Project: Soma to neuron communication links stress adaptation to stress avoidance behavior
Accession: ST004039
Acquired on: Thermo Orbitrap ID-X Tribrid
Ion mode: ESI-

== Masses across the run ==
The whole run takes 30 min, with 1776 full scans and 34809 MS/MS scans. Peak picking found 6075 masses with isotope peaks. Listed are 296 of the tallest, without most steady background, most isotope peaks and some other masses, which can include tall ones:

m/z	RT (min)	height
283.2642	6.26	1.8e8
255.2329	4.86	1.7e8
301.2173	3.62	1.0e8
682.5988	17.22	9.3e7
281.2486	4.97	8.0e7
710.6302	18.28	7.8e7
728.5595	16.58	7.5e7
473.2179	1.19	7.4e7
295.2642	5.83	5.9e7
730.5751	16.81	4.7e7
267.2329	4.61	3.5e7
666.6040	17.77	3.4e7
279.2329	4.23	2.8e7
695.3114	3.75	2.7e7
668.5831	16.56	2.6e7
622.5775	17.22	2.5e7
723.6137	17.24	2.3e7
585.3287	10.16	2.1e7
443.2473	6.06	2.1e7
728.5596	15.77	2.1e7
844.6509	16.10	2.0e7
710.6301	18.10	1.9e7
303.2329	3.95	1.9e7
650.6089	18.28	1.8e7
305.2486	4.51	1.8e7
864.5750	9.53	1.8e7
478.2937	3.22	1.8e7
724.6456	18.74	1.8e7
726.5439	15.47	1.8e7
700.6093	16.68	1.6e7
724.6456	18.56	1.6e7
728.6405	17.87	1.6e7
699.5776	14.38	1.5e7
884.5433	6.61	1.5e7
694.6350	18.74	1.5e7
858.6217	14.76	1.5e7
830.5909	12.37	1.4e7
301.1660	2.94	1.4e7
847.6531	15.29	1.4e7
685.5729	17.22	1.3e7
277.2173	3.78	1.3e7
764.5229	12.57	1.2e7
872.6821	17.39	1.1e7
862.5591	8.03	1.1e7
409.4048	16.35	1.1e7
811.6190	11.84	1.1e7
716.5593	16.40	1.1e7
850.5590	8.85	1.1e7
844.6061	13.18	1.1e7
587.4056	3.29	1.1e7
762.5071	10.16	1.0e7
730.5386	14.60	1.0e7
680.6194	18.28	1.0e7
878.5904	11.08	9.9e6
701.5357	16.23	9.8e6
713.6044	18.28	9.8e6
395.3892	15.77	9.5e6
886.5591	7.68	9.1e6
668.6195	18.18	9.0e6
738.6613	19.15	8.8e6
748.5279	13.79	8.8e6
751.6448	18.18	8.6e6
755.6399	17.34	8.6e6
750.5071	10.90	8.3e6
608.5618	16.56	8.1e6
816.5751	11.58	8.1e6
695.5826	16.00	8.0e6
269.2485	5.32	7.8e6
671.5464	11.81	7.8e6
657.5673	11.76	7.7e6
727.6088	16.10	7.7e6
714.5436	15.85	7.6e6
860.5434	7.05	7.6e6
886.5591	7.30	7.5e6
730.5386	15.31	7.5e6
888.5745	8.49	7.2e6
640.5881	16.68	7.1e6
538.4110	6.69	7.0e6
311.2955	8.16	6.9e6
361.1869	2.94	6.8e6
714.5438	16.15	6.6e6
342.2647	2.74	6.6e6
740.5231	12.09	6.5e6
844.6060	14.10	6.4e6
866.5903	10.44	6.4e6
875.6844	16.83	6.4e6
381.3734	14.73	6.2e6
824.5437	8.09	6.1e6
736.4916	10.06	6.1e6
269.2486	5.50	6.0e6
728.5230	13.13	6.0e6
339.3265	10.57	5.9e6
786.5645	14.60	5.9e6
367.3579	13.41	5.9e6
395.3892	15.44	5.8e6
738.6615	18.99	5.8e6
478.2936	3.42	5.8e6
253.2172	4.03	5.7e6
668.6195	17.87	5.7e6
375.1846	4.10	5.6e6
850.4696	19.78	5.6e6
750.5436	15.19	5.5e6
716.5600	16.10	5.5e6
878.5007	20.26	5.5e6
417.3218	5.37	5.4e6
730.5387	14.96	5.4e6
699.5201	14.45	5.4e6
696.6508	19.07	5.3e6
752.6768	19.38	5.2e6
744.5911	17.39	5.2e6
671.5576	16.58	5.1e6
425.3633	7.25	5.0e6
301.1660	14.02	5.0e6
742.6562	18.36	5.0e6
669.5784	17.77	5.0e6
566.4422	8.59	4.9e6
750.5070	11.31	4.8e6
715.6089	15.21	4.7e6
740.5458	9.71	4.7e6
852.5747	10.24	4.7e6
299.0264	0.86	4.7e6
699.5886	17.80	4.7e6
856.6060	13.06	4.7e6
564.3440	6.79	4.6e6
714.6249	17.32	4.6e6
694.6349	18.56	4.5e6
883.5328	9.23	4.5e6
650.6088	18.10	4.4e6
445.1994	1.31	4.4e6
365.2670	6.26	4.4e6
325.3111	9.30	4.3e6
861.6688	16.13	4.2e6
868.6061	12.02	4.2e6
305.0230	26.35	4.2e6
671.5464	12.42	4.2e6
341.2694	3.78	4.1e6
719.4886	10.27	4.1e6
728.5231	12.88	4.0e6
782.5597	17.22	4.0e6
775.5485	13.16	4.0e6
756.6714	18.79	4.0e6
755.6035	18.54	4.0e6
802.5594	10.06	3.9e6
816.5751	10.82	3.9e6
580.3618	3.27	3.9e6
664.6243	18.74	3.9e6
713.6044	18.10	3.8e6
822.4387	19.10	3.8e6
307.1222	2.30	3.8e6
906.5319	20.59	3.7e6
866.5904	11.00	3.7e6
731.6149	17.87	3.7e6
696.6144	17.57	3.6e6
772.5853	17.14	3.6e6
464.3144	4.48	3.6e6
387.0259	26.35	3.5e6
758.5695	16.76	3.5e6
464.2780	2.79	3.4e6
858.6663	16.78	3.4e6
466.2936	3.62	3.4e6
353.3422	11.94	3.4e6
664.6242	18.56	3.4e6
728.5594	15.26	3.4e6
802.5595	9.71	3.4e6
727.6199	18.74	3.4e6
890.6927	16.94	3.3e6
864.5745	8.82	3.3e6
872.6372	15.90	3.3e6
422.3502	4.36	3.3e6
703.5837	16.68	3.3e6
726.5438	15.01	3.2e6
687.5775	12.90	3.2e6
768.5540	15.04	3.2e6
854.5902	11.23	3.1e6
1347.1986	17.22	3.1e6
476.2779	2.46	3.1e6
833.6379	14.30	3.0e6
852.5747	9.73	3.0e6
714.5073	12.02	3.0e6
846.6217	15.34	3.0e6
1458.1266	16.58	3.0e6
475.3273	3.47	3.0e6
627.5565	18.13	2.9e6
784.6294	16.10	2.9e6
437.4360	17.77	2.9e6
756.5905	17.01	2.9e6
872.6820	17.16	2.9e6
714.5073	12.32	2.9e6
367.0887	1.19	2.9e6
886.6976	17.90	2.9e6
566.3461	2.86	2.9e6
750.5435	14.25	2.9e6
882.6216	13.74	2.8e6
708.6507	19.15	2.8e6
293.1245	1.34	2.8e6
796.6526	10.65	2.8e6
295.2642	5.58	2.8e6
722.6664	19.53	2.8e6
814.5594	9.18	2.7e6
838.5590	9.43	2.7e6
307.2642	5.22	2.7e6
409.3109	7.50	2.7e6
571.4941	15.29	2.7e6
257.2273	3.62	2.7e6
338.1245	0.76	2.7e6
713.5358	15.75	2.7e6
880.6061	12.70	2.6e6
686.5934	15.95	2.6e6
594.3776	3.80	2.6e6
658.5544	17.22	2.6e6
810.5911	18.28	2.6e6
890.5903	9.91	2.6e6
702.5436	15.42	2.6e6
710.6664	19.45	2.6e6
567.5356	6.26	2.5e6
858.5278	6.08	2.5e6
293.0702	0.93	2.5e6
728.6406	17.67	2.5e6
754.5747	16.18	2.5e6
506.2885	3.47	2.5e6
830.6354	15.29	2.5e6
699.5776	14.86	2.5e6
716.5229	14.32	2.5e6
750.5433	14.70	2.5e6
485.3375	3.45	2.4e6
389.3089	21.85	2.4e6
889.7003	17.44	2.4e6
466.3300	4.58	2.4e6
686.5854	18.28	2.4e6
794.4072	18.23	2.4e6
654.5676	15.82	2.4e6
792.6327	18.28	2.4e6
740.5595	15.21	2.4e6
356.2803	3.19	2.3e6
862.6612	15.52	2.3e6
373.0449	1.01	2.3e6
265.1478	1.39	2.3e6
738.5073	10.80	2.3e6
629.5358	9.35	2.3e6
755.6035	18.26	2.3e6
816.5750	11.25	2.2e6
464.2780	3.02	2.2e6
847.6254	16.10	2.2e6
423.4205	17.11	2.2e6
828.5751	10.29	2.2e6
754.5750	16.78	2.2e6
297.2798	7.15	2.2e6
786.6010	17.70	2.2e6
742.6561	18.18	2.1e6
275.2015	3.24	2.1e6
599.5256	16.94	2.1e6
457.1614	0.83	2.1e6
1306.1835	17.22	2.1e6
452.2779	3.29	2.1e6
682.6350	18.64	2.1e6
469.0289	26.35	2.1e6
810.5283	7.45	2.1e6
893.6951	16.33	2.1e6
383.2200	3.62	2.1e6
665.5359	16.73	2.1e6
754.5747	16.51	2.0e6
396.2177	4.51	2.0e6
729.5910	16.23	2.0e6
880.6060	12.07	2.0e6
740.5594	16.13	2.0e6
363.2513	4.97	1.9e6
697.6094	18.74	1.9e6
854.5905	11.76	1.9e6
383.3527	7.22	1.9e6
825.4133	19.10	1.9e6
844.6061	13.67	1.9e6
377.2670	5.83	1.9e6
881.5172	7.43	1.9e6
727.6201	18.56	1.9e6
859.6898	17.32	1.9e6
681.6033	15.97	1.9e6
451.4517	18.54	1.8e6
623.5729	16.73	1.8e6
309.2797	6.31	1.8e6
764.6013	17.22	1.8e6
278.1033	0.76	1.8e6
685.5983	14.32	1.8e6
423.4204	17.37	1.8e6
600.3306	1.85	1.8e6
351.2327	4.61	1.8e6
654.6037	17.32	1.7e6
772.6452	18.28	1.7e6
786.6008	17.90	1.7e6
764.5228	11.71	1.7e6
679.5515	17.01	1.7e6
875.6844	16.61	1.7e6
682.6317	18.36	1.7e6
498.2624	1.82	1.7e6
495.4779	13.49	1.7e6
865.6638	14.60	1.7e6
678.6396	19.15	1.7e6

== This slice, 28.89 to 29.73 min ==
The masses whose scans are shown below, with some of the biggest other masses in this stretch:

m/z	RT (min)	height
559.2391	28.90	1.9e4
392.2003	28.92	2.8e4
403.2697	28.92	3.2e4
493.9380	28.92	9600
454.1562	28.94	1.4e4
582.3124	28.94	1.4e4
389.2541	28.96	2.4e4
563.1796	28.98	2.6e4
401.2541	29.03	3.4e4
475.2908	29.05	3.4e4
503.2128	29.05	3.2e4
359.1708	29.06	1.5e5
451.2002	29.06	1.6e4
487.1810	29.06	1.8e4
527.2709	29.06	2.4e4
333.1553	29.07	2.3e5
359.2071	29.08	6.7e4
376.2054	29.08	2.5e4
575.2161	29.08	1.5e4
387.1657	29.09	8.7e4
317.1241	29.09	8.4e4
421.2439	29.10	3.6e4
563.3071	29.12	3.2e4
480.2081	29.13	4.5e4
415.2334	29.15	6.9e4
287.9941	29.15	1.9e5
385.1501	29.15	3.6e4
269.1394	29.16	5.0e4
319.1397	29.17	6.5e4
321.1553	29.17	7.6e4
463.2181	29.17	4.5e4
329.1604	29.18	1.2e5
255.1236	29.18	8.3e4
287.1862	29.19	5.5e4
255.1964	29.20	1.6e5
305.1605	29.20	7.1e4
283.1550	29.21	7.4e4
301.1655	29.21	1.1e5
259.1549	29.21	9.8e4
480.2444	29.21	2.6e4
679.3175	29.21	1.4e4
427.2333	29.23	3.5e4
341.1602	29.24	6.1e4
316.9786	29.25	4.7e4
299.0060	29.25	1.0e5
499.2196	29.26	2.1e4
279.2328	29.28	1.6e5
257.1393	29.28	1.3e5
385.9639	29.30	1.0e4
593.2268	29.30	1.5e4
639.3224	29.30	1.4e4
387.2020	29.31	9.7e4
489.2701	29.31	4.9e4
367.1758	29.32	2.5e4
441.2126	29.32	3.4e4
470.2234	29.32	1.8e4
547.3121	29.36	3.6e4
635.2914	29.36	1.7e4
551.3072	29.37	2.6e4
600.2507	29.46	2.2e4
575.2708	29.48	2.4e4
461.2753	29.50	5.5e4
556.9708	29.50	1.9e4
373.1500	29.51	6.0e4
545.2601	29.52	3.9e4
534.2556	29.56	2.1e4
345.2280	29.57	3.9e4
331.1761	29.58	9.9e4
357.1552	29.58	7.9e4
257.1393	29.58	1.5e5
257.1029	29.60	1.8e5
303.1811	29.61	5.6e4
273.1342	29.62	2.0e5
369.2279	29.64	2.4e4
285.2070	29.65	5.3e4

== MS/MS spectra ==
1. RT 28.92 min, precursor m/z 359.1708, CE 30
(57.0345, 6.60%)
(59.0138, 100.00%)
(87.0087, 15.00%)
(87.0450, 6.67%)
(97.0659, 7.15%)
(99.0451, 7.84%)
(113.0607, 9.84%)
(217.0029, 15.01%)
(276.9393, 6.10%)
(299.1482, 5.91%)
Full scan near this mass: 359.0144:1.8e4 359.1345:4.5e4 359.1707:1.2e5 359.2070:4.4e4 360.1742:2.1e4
The ion is C17H27O8-.
Peak formulas, by exact mass: m/z 57.0345 C3H5O- | m/z 59.0138 C2H3O2- | m/z 87.0087 C3H3O3- | m/z 87.0450 C4H7O2- | m/z 97.0659 C6H9O- | m/z 99.0451 C5H7O2- | m/z 113.0607 C6H9O2-

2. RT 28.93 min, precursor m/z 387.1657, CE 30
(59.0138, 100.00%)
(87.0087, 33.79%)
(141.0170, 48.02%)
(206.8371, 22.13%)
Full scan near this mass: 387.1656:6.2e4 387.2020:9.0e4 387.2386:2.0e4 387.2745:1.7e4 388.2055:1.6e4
The ion is C18H27O9-.
Peak formulas, by exact mass: m/z 59.0138 C2H3O2- | m/z 87.0087 C3H3O3-

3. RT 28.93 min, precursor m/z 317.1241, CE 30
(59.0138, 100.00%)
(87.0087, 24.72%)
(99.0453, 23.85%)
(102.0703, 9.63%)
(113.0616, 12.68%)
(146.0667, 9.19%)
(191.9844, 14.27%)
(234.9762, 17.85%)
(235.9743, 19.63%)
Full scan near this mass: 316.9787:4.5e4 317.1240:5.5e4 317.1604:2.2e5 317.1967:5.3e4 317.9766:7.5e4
The ion is C14H21O8-. This ion alone may not settle the call.
Peak formulas, by exact mass: m/z 59.0138 C2H3O2- | m/z 87.0087 C3H3O3- | m/z 99.0453 C5H7O2- | m/z 113.0616 C6H9O2-

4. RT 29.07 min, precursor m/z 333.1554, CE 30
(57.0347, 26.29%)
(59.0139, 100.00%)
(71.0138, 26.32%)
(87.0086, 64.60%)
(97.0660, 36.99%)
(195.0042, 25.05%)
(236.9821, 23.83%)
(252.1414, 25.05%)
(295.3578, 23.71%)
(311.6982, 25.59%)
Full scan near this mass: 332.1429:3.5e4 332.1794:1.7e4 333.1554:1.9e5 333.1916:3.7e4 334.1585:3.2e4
The ion is C15H25O8-. A better scan would help confirm this.
Peak formulas, by exact mass: m/z 57.0347 C3H5O- | m/z 59.0139 C2H3O2- | m/z 71.0138 C3H3O2- | m/z 87.0086 C3H3O3- | m/z 97.0660 C6H9O-

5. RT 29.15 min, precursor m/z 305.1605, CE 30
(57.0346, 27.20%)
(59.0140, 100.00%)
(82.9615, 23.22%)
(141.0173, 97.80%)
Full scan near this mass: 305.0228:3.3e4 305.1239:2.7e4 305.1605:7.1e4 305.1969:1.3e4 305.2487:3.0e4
The ion is C14H25O7-. This ion alone may not settle the call.
Peak formulas, by exact mass: m/z 57.0346 C3H5O- | m/z 59.0140 C2H3O2-

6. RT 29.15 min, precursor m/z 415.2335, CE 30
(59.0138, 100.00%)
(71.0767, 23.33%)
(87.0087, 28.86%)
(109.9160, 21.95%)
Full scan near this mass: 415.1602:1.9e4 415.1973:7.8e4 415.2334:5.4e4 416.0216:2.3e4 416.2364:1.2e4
The ion is C21H35O8-.
Peak formulas, by exact mass: m/z 59.0138 C2H3O2- | m/z 87.0087 C3H3O3-

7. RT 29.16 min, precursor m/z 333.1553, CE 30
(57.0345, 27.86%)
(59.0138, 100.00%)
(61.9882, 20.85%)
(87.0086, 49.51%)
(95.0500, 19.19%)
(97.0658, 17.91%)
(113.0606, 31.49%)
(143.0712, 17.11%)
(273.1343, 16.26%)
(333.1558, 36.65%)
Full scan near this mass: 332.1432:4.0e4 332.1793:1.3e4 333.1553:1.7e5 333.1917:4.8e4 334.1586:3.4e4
The ion is C15H25O8-.
Peak formulas, by exact mass: m/z 57.0345 C3H5O- | m/z 59.0138 C2H3O2- | m/z 87.0086 C3H3O3- | m/z 95.0500 C6H7O- | m/z 97.0658 C6H9O- | m/z 113.0606 C6H9O2- | m/z 143.0712 C7H11O3- (loss of C8H14O5) | m/z 273.1343 C13H21O6- (loss of C2H4O2) | m/z 333.1558 precursor

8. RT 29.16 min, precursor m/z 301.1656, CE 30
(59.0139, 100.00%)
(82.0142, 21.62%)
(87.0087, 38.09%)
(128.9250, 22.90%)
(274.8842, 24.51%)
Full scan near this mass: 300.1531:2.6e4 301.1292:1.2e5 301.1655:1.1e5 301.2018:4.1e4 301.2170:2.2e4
The ion is C15H25O6-.
Peak formulas, by exact mass: m/z 59.0139 C2H3O2- | m/z 87.0087 C3H3O3-

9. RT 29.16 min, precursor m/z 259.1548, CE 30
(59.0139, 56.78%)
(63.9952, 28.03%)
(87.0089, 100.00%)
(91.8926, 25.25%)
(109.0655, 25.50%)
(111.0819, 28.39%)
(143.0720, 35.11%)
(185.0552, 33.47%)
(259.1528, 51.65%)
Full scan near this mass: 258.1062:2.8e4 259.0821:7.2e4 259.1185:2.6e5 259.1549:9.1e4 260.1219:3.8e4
The ion is C13H23O5-.
Peak formulas, by exact mass: m/z 59.0139 C2H3O2- | m/z 63.9952 C4O-• | m/z 87.0089 C3H3O3- (loss of C10H20O2) | m/z 109.0655 C7H9O- (loss of C6H14O4) | m/z 111.0819 C7H11O- (loss of C6H12O4) | m/z 143.0720 C7H11O3- (loss of C6H12O2) | m/z 259.1528 precursor

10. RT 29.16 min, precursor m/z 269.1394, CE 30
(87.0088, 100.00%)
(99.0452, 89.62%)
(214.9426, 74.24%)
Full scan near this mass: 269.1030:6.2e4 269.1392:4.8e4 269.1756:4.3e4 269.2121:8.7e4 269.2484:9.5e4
Tentative composition C14H21O5-. The spectrum may be mixed.
Peak formulas, by exact mass: m/z 87.0088 C3H3O3- (loss of C11H18O2) | m/z 99.0452 C5H7O2- (loss of C9H14O3)

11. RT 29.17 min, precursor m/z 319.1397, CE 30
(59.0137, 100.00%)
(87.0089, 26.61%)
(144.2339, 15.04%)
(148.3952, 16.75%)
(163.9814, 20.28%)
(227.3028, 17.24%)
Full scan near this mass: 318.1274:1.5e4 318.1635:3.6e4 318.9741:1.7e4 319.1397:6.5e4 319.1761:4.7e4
The ion is C14H23O8-. The spectrum may be mixed.
Peak formulas, by exact mass: m/z 59.0137 C2H3O2- | m/z 87.0089 C3H3O3-

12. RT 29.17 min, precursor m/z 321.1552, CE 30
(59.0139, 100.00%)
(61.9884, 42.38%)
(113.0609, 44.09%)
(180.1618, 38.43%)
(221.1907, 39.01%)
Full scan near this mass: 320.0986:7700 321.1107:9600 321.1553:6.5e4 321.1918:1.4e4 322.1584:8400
Tentative composition C14H25O8-.
Peak formulas, by exact mass: m/z 59.0139 C2H3O2- | m/z 113.0609 C6H9O2-

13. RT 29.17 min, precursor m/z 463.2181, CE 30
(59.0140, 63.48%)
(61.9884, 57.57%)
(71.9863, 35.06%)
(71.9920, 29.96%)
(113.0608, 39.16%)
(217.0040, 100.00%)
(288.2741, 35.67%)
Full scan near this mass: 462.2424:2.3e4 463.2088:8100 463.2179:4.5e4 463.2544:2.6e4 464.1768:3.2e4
Tentative composition C21H35O11-. This ion alone may not settle the call. Some main peaks are unassigned, so the spectrum may be mixed. The spectrum may be mixed.

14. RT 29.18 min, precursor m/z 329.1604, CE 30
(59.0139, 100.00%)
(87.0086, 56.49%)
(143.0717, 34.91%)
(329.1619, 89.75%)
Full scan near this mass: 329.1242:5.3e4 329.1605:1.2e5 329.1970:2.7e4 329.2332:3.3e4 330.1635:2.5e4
The ion is C16H25O7-. A better scan would help confirm this.
Peak formulas, by exact mass: m/z 59.0139 C2H3O2- | m/z 87.0086 C3H3O3- | m/z 143.0717 C7H11O3- (loss of C9H14O4) | m/z 329.1619 precursor

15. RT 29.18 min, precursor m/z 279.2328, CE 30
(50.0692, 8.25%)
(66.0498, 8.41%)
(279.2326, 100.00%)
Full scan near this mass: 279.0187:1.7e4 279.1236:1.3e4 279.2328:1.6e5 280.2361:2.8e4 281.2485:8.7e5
The ion is C18H31O2-. A better scan would help confirm this.

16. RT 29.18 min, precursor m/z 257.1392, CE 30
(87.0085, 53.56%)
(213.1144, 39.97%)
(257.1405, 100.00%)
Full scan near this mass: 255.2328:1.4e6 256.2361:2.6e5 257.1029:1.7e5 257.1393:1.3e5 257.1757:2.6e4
The ion is C13H21O5-. A better scan would help confirm this. The spectrum may be mixed.
Peak formulas, by exact mass: m/z 87.0085 C3H3O3- (loss of C10H18O2) | m/z 257.1405 precursor

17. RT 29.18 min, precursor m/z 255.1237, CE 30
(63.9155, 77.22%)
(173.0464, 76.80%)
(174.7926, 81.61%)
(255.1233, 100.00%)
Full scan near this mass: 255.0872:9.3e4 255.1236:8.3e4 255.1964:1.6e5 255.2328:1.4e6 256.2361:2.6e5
The ion is C13H19O5-. A better scan would help confirm this. The spectrum may be mixed.

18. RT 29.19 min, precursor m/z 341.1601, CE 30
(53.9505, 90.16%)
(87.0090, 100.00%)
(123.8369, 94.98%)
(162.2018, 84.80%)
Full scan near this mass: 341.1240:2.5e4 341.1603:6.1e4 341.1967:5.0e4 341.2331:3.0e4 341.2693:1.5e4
Tentative composition C17H25O7-. A better scan would help confirm this. The spectrum may be mixed.

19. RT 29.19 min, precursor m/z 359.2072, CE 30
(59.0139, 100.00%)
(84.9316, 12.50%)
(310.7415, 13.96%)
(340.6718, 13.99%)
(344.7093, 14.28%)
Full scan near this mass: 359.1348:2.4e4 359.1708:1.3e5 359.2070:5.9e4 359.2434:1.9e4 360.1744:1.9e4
Tentative composition C18H31O7-. The spectrum may be mixed.
Peak formulas, by exact mass: m/z 59.0139 C2H3O2-

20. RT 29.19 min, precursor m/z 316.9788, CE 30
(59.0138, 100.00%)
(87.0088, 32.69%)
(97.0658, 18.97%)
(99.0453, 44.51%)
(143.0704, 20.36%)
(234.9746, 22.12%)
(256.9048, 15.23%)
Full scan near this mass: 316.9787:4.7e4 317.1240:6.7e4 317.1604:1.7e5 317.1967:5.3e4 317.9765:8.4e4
Probably not a sample metabolite as such: salt cluster ion, C2H11O9Na6-. The spectrum may be mixed.

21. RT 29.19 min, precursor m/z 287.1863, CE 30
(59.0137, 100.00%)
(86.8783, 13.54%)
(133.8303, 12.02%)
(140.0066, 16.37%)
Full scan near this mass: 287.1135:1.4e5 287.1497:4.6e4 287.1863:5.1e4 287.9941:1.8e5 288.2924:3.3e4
C15H27O5-; most likely C15H28O5 as [M-H]-. No structure assigned. The spectrum may be mixed.
Peak formulas, by exact mass: m/z 59.0137 C2H3O2-

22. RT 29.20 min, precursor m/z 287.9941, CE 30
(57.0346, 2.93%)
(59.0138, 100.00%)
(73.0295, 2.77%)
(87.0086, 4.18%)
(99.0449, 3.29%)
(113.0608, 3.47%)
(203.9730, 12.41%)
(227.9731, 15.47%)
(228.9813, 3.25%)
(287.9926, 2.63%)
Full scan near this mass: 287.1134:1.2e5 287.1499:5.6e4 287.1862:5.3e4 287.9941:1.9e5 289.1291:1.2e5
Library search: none. Candidate ion formulas, none certain: C8H8N3O5P2- 0.14; C10H8Cl2N3O3- 0.12. Neutral losses: C2H4O2 to 227.9731.

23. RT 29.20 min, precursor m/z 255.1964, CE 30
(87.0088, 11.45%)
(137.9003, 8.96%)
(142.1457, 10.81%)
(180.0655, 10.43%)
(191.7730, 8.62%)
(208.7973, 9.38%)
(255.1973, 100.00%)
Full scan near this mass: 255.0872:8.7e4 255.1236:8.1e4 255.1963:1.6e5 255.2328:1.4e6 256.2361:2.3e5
Tentative composition C15H27O3-. A better scan would help confirm this. The spectrum may be mixed.

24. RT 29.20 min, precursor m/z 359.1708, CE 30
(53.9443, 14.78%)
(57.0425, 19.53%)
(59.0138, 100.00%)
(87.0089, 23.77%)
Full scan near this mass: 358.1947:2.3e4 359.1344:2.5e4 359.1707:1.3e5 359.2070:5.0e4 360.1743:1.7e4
Tentative composition C17H27O8-.
Peak formulas, by exact mass: m/z 59.0138 C2H3O2- | m/z 87.0089 C3H3O3-

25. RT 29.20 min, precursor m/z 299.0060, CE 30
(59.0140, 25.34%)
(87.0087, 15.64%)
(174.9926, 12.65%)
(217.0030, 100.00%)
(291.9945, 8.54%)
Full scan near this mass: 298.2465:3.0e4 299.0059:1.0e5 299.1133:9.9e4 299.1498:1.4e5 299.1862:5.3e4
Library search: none. No confident formula. The spectrum may be mixed.

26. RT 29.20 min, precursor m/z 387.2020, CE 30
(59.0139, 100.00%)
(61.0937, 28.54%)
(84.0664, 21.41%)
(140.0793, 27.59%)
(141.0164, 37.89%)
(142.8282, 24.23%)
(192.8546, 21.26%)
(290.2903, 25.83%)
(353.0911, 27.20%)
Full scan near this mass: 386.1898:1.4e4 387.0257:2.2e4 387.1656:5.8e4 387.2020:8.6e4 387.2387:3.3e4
Tentative composition C19H31O8-. A better scan would help confirm this. Some main peaks are unassigned, so the spectrum may be mixed. The spectrum may be mixed.

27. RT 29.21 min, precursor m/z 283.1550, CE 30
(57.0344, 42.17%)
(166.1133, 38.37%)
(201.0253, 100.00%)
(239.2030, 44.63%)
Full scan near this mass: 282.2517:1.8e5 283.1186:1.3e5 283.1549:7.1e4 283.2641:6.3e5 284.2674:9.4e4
Tentative composition C15H23O5-. A better scan would help confirm this. The spectrum may be mixed.

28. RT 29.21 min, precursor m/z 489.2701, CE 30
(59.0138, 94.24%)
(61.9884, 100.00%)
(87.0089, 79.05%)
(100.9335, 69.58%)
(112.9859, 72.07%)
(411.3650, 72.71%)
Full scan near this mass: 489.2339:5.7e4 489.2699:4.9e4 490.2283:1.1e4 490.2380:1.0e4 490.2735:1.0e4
Tentative composition C24H41O10-. A better scan would help confirm this. Some main peaks are unassigned, so the spectrum may be mixed. The spectrum may be mixed.

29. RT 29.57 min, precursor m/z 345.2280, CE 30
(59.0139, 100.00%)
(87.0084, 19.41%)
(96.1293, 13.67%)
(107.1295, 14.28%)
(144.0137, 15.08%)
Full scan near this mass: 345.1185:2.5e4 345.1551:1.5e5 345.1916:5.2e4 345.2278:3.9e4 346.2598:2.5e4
The ion is C18H33O6-.
Peak formulas, by exact mass: m/z 59.0139 C2H3O2- | m/z 87.0084 C3H3O3-

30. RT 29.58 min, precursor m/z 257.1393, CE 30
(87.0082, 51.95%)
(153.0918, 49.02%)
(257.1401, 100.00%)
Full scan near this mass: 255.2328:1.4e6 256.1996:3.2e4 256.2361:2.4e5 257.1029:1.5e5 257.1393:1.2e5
The ion is C13H21O5-.
Peak formulas, by exact mass: m/z 87.0082 C3H3O3- (loss of C10H18O2) | m/z 153.0918 C9H13O2- (loss of C4H8O3) | m/z 257.1401 precursor

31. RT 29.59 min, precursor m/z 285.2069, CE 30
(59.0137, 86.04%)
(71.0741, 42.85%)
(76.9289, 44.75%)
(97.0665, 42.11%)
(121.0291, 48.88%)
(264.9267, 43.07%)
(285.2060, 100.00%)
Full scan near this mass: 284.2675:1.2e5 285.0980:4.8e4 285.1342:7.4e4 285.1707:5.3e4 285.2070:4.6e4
The ion is C16H29O4-.
Peak formulas, by exact mass: m/z 59.0137 C2H3O2- | m/z 97.0665 C6H9O- (loss of C10H20O3) | m/z 121.0291 C7H5O2- | m/z 285.2060 precursor

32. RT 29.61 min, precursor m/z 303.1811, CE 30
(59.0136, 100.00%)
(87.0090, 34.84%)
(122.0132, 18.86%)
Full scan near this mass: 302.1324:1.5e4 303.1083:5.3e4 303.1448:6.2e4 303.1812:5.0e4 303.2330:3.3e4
The ion is C15H27O6-.
Peak formulas, by exact mass: m/z 59.0136 C2H3O2- | m/z 87.0090 C3H3O3-

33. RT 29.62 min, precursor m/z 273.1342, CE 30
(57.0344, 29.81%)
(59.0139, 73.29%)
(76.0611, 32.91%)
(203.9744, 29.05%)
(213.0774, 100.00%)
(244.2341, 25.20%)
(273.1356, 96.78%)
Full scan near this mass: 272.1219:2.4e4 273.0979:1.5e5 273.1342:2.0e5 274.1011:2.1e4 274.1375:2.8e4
The ion is C13H21O6-.
Peak formulas, by exact mass: m/z 57.0344 C3H5O- | m/z 59.0139 C2H3O2- | m/z 213.0774 C10H13O5- (loss of C3H8O) | m/z 273.1356 precursor

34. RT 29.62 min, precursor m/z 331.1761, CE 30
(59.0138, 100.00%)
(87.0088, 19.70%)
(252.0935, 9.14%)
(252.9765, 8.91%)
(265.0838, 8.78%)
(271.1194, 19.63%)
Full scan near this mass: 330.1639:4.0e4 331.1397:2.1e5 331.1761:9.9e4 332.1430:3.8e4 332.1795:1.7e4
The ion is C16H27O7-.
Peak formulas, by exact mass: m/z 59.0138 C2H3O2- | m/z 87.0088 C3H3O3- | m/z 271.1194 C13H19O6- (loss of C3H8O)

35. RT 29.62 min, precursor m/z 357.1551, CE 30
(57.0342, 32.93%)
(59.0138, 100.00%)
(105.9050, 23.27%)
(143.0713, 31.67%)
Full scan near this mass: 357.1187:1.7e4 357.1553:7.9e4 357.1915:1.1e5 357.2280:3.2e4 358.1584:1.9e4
The ion is C17H25O8-.
Peak formulas, by exact mass: m/z 57.0342 C3H5O- | m/z 59.0138 C2H3O2- | m/z 143.0713 C7H11O3-

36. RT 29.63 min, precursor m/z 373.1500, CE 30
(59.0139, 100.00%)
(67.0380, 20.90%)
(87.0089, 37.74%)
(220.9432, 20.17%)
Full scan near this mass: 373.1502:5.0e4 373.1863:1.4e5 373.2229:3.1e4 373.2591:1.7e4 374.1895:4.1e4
The ion is C17H25O9-.
Peak formulas, by exact mass: m/z 59.0139 C2H3O2- | m/z 87.0089 C3H3O3-

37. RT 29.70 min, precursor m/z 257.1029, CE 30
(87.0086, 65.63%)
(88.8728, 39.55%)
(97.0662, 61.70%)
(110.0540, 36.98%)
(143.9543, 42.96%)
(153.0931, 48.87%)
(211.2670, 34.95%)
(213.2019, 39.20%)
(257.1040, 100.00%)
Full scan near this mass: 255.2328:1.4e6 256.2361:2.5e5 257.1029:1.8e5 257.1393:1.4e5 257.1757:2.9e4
Tentative composition C12H17O6-. A better scan would help confirm this. The spectrum may be mixed.

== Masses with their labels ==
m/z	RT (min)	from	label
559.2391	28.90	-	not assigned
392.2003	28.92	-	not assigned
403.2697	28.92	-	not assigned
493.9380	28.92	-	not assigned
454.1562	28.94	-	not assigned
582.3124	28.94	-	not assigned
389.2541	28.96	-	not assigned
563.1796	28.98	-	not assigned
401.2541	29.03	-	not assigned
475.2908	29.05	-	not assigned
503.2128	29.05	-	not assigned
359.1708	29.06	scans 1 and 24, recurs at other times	C17H27O8- (perhaps background, or a peak's tail)
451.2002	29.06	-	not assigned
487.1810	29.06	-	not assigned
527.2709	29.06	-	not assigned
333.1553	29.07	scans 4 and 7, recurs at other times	probably C15H25O8- (perhaps background, or a peak's tail)
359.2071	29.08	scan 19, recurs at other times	tentatively C18H31O7- (the spectrum may be mixed) (perhaps background, or a peak's tail)
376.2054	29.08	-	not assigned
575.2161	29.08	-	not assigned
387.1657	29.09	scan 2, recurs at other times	C18H27O9- (perhaps background, or a peak's tail)
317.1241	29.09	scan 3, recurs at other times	probably C14H21O8- (perhaps background, or a peak's tail)
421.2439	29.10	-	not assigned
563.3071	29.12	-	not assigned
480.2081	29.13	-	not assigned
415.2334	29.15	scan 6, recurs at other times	C21H35O8- (perhaps background, or a peak's tail)
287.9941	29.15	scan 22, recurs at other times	not assigned (perhaps background, or a peak's tail)
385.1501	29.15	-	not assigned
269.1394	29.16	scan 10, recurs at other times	tentatively C14H21O5- (the spectrum may be mixed) (perhaps background, or a peak's tail)
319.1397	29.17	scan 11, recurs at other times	C14H23O8- (the spectrum may be mixed) (perhaps background, or a peak's tail)
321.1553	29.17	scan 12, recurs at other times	tentatively C14H25O8- (perhaps background, or a peak's tail)
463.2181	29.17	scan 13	tentatively C21H35O11- (the spectrum may be mixed)
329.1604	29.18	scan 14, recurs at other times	probably C16H25O7- (perhaps background, or a peak's tail)
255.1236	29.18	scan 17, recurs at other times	probably C13H19O5- (the spectrum may be mixed) (perhaps background, or a peak's tail)
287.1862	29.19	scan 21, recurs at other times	probably C15H28O5 [M-H]- (the spectrum may be mixed) (perhaps background, or a peak's tail)
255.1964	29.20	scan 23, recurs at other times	tentatively C15H27O3- (the spectrum may be mixed) (perhaps background, or a peak's tail)
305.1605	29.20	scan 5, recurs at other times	probably C14H25O7- (perhaps background, or a peak's tail)
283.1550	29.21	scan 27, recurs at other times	tentatively C15H23O5- (the spectrum may be mixed) (perhaps background, or a peak's tail)
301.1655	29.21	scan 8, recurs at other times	C15H25O6- (perhaps background, or a peak's tail)
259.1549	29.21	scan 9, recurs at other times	C13H23O5- (perhaps background, or a peak's tail)
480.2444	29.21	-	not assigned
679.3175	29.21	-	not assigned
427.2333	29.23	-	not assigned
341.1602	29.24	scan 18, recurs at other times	tentatively C17H25O7- (the spectrum may be mixed) (perhaps background, or a peak's tail)
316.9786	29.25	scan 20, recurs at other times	probably a salt cluster ion (perhaps background, or a peak's tail)
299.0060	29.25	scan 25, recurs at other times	not assigned (perhaps background, or a peak's tail)
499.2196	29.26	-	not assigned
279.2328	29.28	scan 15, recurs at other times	probably C18H31O2- (perhaps background, or a peak's tail)
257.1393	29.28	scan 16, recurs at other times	probably C13H21O5- (the spectrum may be mixed) (perhaps background, or a peak's tail)
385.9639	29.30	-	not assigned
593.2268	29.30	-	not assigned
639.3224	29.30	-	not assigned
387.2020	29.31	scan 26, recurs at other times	tentatively C19H31O8- (the spectrum may be mixed) (perhaps background, or a peak's tail)
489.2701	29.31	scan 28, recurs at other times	tentatively C24H41O10- (the spectrum may be mixed) (perhaps background, or a peak's tail)
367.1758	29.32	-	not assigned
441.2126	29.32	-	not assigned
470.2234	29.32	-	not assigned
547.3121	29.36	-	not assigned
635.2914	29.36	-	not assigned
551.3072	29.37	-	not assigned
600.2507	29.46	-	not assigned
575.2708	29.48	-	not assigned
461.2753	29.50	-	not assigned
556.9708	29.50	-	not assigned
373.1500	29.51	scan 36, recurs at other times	C17H25O9- (perhaps background, or a peak's tail)
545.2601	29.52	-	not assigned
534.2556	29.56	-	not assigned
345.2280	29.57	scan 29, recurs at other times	C18H33O6- (perhaps background, or a peak's tail)
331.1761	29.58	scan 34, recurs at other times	C16H27O7- (perhaps background, or a peak's tail)
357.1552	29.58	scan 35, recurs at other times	C17H25O8- (perhaps background, or a peak's tail)
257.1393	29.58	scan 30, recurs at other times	C13H21O5- (perhaps background, or a peak's tail)
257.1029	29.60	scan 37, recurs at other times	tentatively C12H17O6- (the spectrum may be mixed) (perhaps background, or a peak's tail)
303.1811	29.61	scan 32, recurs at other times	C15H27O6- (perhaps background, or a peak's tail)
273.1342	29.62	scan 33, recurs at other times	C13H21O6- (perhaps background, or a peak's tail)
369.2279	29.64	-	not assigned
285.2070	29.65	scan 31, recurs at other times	C16H29O4- (perhaps background, or a peak's tail)